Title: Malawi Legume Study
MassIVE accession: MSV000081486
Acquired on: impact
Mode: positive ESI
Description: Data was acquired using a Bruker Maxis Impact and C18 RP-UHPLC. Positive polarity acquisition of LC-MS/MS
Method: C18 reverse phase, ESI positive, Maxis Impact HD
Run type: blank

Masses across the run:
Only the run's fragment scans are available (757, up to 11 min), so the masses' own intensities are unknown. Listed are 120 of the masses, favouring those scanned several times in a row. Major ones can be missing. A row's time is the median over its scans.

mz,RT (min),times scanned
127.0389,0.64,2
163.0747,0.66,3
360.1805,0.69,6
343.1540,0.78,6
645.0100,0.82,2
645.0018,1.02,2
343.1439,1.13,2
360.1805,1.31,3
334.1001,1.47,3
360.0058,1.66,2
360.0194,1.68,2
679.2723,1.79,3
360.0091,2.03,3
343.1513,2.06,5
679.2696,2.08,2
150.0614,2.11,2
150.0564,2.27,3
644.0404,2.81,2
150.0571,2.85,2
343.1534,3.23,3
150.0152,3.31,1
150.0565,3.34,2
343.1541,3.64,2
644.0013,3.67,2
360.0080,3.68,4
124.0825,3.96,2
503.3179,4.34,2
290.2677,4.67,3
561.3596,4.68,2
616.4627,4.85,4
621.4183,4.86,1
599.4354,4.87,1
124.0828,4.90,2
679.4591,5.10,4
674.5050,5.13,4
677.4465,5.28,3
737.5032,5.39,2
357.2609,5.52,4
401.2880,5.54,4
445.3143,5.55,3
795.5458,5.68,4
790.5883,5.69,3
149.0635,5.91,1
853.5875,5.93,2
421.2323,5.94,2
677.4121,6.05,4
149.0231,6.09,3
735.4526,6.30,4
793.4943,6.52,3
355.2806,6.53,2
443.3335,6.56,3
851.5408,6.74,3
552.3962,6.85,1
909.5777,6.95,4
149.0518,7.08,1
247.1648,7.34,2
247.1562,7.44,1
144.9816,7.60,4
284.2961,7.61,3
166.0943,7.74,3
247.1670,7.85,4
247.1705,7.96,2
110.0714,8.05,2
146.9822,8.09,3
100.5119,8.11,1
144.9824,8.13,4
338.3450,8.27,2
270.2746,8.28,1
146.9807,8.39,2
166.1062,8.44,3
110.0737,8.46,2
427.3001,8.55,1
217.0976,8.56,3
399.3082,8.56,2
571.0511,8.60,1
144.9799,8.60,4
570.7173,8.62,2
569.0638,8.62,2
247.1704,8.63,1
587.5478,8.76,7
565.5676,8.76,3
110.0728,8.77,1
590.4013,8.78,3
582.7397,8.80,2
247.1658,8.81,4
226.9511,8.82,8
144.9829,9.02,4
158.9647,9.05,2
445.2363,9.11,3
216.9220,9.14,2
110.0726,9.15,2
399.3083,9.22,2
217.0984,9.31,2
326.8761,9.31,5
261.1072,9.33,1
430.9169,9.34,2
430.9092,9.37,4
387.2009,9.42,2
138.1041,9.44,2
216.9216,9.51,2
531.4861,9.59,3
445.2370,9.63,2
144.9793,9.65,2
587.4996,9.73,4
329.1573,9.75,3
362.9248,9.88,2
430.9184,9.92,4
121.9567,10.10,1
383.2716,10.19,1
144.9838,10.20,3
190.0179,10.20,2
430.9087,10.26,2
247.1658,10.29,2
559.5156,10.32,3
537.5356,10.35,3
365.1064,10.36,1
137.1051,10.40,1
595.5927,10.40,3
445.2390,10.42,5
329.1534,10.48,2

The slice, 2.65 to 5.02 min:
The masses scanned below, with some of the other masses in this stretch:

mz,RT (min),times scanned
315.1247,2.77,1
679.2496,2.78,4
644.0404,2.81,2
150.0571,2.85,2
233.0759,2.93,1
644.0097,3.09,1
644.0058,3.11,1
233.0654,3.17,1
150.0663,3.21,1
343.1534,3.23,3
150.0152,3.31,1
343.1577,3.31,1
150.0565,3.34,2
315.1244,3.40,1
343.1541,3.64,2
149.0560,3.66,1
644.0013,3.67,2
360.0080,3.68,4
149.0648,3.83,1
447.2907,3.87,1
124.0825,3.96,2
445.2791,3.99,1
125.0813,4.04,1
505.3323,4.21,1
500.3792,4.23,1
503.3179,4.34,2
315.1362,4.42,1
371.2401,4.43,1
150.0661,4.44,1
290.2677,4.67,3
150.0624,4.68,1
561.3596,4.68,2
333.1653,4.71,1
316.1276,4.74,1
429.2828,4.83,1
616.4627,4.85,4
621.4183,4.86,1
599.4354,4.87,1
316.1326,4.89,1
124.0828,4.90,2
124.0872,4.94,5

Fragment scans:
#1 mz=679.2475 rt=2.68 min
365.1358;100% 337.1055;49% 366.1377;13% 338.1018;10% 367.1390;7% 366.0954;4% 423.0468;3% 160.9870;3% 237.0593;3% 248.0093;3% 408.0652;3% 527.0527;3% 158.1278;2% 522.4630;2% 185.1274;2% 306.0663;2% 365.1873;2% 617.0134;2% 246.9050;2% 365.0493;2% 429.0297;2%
Tentative composition C35H35N8O5S+. This scan alone may not settle the call.
Structure candidates for C35H34N8O5S [M+H]+, most likely first:
- [C-]#[N+]C(=Cc1cc2c(s1)-c1ccc(N(C)CCOC(=O)NCc3ccc(COc4nc(N)nc5nc[nH]c45)cc3)cc1C2(C)C)C(=O)OC 0.19
- COC(=O)C(C#N)=Cc1cc2c(s1)-c1ccc(N(C)CCOC(=O)NCc3ccc(COc4nc(N)nc5nc[nH]c45)cc3)cc1C2(C)C 0.08
- something else 0.73

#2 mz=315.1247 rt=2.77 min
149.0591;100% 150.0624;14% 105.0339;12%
[M+H]+ of C18H18O5, probably Diethylene glycol dibenzoate, O=C(OCCOCCOC(=O)c1ccccc1)c1ccccc1.
Peak assignments:
- 105.0339 = C7H5O+ benzoyl
- 149.0591 = C9H9O2+
Structure candidates for C18H18O5 [M+H]+, most likely first:
- Diethylene glycol dibenzoate, O=C(OCCOCCOC(=O)c1ccccc1)c1ccccc1 0.84
- something else 0.16

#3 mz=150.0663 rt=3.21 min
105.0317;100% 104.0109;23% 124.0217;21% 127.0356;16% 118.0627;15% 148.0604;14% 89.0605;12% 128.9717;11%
Tentative composition C7H8N3O+.

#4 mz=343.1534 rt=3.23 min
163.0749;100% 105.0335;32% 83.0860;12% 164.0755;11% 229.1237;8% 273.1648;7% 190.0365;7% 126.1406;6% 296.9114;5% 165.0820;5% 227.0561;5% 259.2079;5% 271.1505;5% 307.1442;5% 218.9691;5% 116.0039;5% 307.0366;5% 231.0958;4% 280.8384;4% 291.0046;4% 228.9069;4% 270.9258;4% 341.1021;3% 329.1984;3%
[M+H]+ of C20H22O5; a weak lead is Di(propylene glycol) dibenzoate, CC(COCC(C)OC(=O)c1ccccc1)OC(=O)c1ccccc1 or something close to it. This scan alone may not settle the call.
Peak assignments:
- 83.0860 = C6H11+
- 105.0335 = C7H5O+
- 163.0749 = C10H11O2+
- 229.1237 = C15H17O2+
Structure candidates for C20H22O5 [M+H]+, most likely first:
- Di(propylene glycol) dibenzoate, CC(COCC(C)OC(=O)c1ccccc1)OC(=O)c1ccccc1 0.28
- something else 0.72

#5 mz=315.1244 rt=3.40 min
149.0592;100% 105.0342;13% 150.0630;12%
[M+H]+ of C18H18O5, probably Diethylene glycol dibenzoate, O=C(OCCOCCOC(=O)c1ccccc1)c1ccccc1.
Peak assignments:
- 105.0342 = C7H5O+ benzoyl
- 149.0592 = C9H9O2+
Structure candidates for C18H18O5 [M+H]+, most likely first:
- Diethylene glycol dibenzoate, O=C(OCCOCCOC(=O)c1ccccc1)c1ccccc1 0.84
- something else 0.16

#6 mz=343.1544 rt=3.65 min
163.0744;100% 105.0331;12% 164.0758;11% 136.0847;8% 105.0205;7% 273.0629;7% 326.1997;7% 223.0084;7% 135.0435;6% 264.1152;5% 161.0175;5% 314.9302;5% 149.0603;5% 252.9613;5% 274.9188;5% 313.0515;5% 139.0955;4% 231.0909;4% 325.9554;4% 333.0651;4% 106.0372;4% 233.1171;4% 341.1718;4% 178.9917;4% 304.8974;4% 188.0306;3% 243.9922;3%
[M+H]+ of C20H22O5, probably Di(propylene glycol) dibenzoate, CC(COCC(C)OC(=O)c1ccccc1)OC(=O)c1ccccc1.
Peak assignments:
- 105.0331 = C7H5O+ benzoyl
- 135.0435 = C8H7O2+
- 149.0603 = C9H9O2+
- 163.0744 = C10H11O2+
Structure candidates for C20H22O5 [M+H]+, most likely first:
- Di(propylene glycol) dibenzoate, CC(COCC(C)OC(=O)c1ccccc1)OC(=O)c1ccccc1 0.83
- 2-(2-benzoyloxypropoxy)propyl benzoate, CC(COC(=O)c1ccccc1)OCC(C)OC(=O)c1ccccc1 0.06
- something else 0.11

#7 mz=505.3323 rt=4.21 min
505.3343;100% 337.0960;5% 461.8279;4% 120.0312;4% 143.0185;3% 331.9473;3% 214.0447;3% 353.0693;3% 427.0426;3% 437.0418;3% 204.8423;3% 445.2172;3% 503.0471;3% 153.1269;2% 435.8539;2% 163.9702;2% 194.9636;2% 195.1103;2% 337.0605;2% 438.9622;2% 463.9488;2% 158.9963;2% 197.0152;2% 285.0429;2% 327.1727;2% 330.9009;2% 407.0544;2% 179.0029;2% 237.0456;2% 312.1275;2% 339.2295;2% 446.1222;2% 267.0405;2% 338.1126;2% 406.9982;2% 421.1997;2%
Tentative composition C24H50NaO9+. This ion alone may not settle the call.

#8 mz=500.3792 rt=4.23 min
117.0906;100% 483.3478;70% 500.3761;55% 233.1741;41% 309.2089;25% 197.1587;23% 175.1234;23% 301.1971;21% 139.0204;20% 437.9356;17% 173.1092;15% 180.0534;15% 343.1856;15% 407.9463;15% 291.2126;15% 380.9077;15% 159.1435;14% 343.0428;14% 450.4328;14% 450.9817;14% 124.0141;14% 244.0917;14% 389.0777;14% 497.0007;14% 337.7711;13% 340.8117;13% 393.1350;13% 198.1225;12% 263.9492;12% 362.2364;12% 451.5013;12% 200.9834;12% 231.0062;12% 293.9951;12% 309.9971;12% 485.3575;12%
Composition C24H54NO9+; not identified further. This scan alone may not settle the call. Much of the strong signal is not assigned to this ion.

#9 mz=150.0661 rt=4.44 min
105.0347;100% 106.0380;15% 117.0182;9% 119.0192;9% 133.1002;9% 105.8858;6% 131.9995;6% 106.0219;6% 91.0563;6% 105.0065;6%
Tentative composition C7H8N3O+.

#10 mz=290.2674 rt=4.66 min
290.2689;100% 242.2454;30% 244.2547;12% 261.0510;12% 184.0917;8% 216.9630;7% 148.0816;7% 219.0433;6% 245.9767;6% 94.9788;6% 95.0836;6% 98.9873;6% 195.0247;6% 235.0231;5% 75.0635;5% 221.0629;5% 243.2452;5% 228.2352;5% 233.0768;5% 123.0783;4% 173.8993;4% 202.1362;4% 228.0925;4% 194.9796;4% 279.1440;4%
Tentative composition C16H36NO3+. This scan alone may not settle the call.

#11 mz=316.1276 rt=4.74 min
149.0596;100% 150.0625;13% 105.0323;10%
Candidate ion formulas, none certain: C16H18N3O4+ 0.17.

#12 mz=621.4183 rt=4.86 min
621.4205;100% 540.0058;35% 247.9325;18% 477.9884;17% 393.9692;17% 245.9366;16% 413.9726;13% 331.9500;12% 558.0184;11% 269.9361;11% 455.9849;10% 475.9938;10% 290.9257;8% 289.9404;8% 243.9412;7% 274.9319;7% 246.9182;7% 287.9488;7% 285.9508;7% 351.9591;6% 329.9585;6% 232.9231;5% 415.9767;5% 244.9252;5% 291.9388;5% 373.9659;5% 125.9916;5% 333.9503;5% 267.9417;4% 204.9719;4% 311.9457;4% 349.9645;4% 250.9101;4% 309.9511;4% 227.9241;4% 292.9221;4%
Composition C30H62NaO11+; not identified further. This ion alone may not settle the call. Much of the strong signal is not assigned to this ion.

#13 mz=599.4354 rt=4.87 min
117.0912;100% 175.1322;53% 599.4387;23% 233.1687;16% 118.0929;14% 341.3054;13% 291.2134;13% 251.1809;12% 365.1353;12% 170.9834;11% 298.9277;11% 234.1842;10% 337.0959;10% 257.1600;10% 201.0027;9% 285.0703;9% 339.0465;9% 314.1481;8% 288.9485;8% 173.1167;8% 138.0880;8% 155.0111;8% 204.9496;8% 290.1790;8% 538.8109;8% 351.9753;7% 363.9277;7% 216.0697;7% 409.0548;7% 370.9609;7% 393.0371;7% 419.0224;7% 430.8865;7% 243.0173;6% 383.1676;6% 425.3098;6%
[M+H]+ of C30H62O11; best candidate, uncertain: PPG (10), CC(O)COC(C)COC(C)COC(C)COC(C)COC(C)COC(C)COC(C)COC(C)COC(C)CO. Likely class: Organooxygen compounds.
Peak assignments:
- 117.0912 = C6H13O2+
- 173.1167 = C9H17O3+
- 175.1322 = C9H19O3+
- 251.1809 = C19H23+
- 425.3098 = C21H45O8+
- 599.4387 = C30H63O11+ precursor
Structure candidates for C30H62O11 [M+H]+, most likely first:
- PPG (10), CC(O)COC(C)COC(C)COC(C)COC(C)COC(C)COC(C)COC(C)COC(C)COC(C)CO 0.54
- CC(O)COC(C)COC(C)COC(C)COC(C)COCC(C)OCC(C)OCC(C)OCC(C)OCC(C)O 0.19
- something else 0.27

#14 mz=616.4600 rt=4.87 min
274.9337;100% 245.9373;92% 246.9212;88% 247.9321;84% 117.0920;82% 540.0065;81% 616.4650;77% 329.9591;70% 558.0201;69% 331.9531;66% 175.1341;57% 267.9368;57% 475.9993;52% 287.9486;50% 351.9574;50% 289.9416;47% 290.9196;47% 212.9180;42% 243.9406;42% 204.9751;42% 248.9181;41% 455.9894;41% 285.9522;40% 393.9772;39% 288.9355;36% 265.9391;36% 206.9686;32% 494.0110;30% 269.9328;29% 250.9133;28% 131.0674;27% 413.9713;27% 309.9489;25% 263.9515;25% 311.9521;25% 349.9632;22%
Tentative composition C30H66NO11+. This scan alone may not settle the call. Much of the strong signal is not assigned to this ion.

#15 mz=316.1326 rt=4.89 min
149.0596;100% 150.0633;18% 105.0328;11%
Candidate ion formulas, none certain: C13H22N3O4S+ 0.23.

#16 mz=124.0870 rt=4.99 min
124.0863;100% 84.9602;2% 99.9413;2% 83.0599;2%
Tentative composition C6H10N3+.

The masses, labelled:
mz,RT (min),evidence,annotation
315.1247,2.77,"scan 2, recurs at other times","likely Diethylene glycol dibenzoate, C18H18O5 [M+H]+, usually a lab contaminant (perhaps background, or a peak's tail)"
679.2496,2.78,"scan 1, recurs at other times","tentatively C35H35N8O5S+ (perhaps background, or a peak's tail)"
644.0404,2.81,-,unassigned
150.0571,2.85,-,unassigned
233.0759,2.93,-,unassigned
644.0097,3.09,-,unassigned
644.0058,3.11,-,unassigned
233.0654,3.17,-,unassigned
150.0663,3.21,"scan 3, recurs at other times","tentatively C7H8N3O+ (perhaps background, or a peak's tail)"
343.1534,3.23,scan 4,"tentatively Di(propylene glycol) dibenzoate or an isomer, C20H22O5 [M+H]+, usually a lab contaminant"
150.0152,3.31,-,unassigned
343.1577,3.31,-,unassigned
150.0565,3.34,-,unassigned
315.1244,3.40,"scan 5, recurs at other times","likely Diethylene glycol dibenzoate, C18H18O5 [M+H]+, usually a lab contaminant (perhaps background, or a peak's tail)"
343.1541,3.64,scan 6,"likely Di(propylene glycol) dibenzoate, C20H22O5 [M+H]+, usually a lab contaminant"
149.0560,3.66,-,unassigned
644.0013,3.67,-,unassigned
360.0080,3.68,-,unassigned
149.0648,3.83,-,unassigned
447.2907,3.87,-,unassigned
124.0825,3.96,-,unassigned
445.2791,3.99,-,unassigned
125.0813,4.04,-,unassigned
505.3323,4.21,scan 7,tentatively C24H50NaO9+
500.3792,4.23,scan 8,probably C24H54NO9+ (the spectrum may be mixed)
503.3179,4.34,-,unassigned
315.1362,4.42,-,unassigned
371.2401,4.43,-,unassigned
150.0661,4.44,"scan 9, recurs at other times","tentatively C7H8N3O+ (perhaps background, or a peak's tail)"
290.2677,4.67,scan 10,tentatively C16H36NO3+
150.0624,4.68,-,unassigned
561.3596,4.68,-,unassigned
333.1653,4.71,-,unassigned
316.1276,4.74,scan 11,unassigned
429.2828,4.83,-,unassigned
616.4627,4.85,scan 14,tentatively C30H66NO11+ (the spectrum may be mixed)
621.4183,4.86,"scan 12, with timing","probably [M+Na]+ of the molecule that gives 599.4354 (tentatively PPG (10)), usually a lab contaminant"
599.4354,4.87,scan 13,"tentatively PPG (10), C30H62O11 [M+H]+, usually a lab contaminant"
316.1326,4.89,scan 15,unassigned
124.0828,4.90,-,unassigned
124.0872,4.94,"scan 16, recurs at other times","tentatively C6H10N3+ (perhaps background, or a peak's tail)"

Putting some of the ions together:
- At 4.87 min, 2 masses probably come from one molecule, tentatively PPG (10) (C30H62O11), usually a lab contaminant: 599.4354 [M+H]+ and 621.4183 [M+Na]+.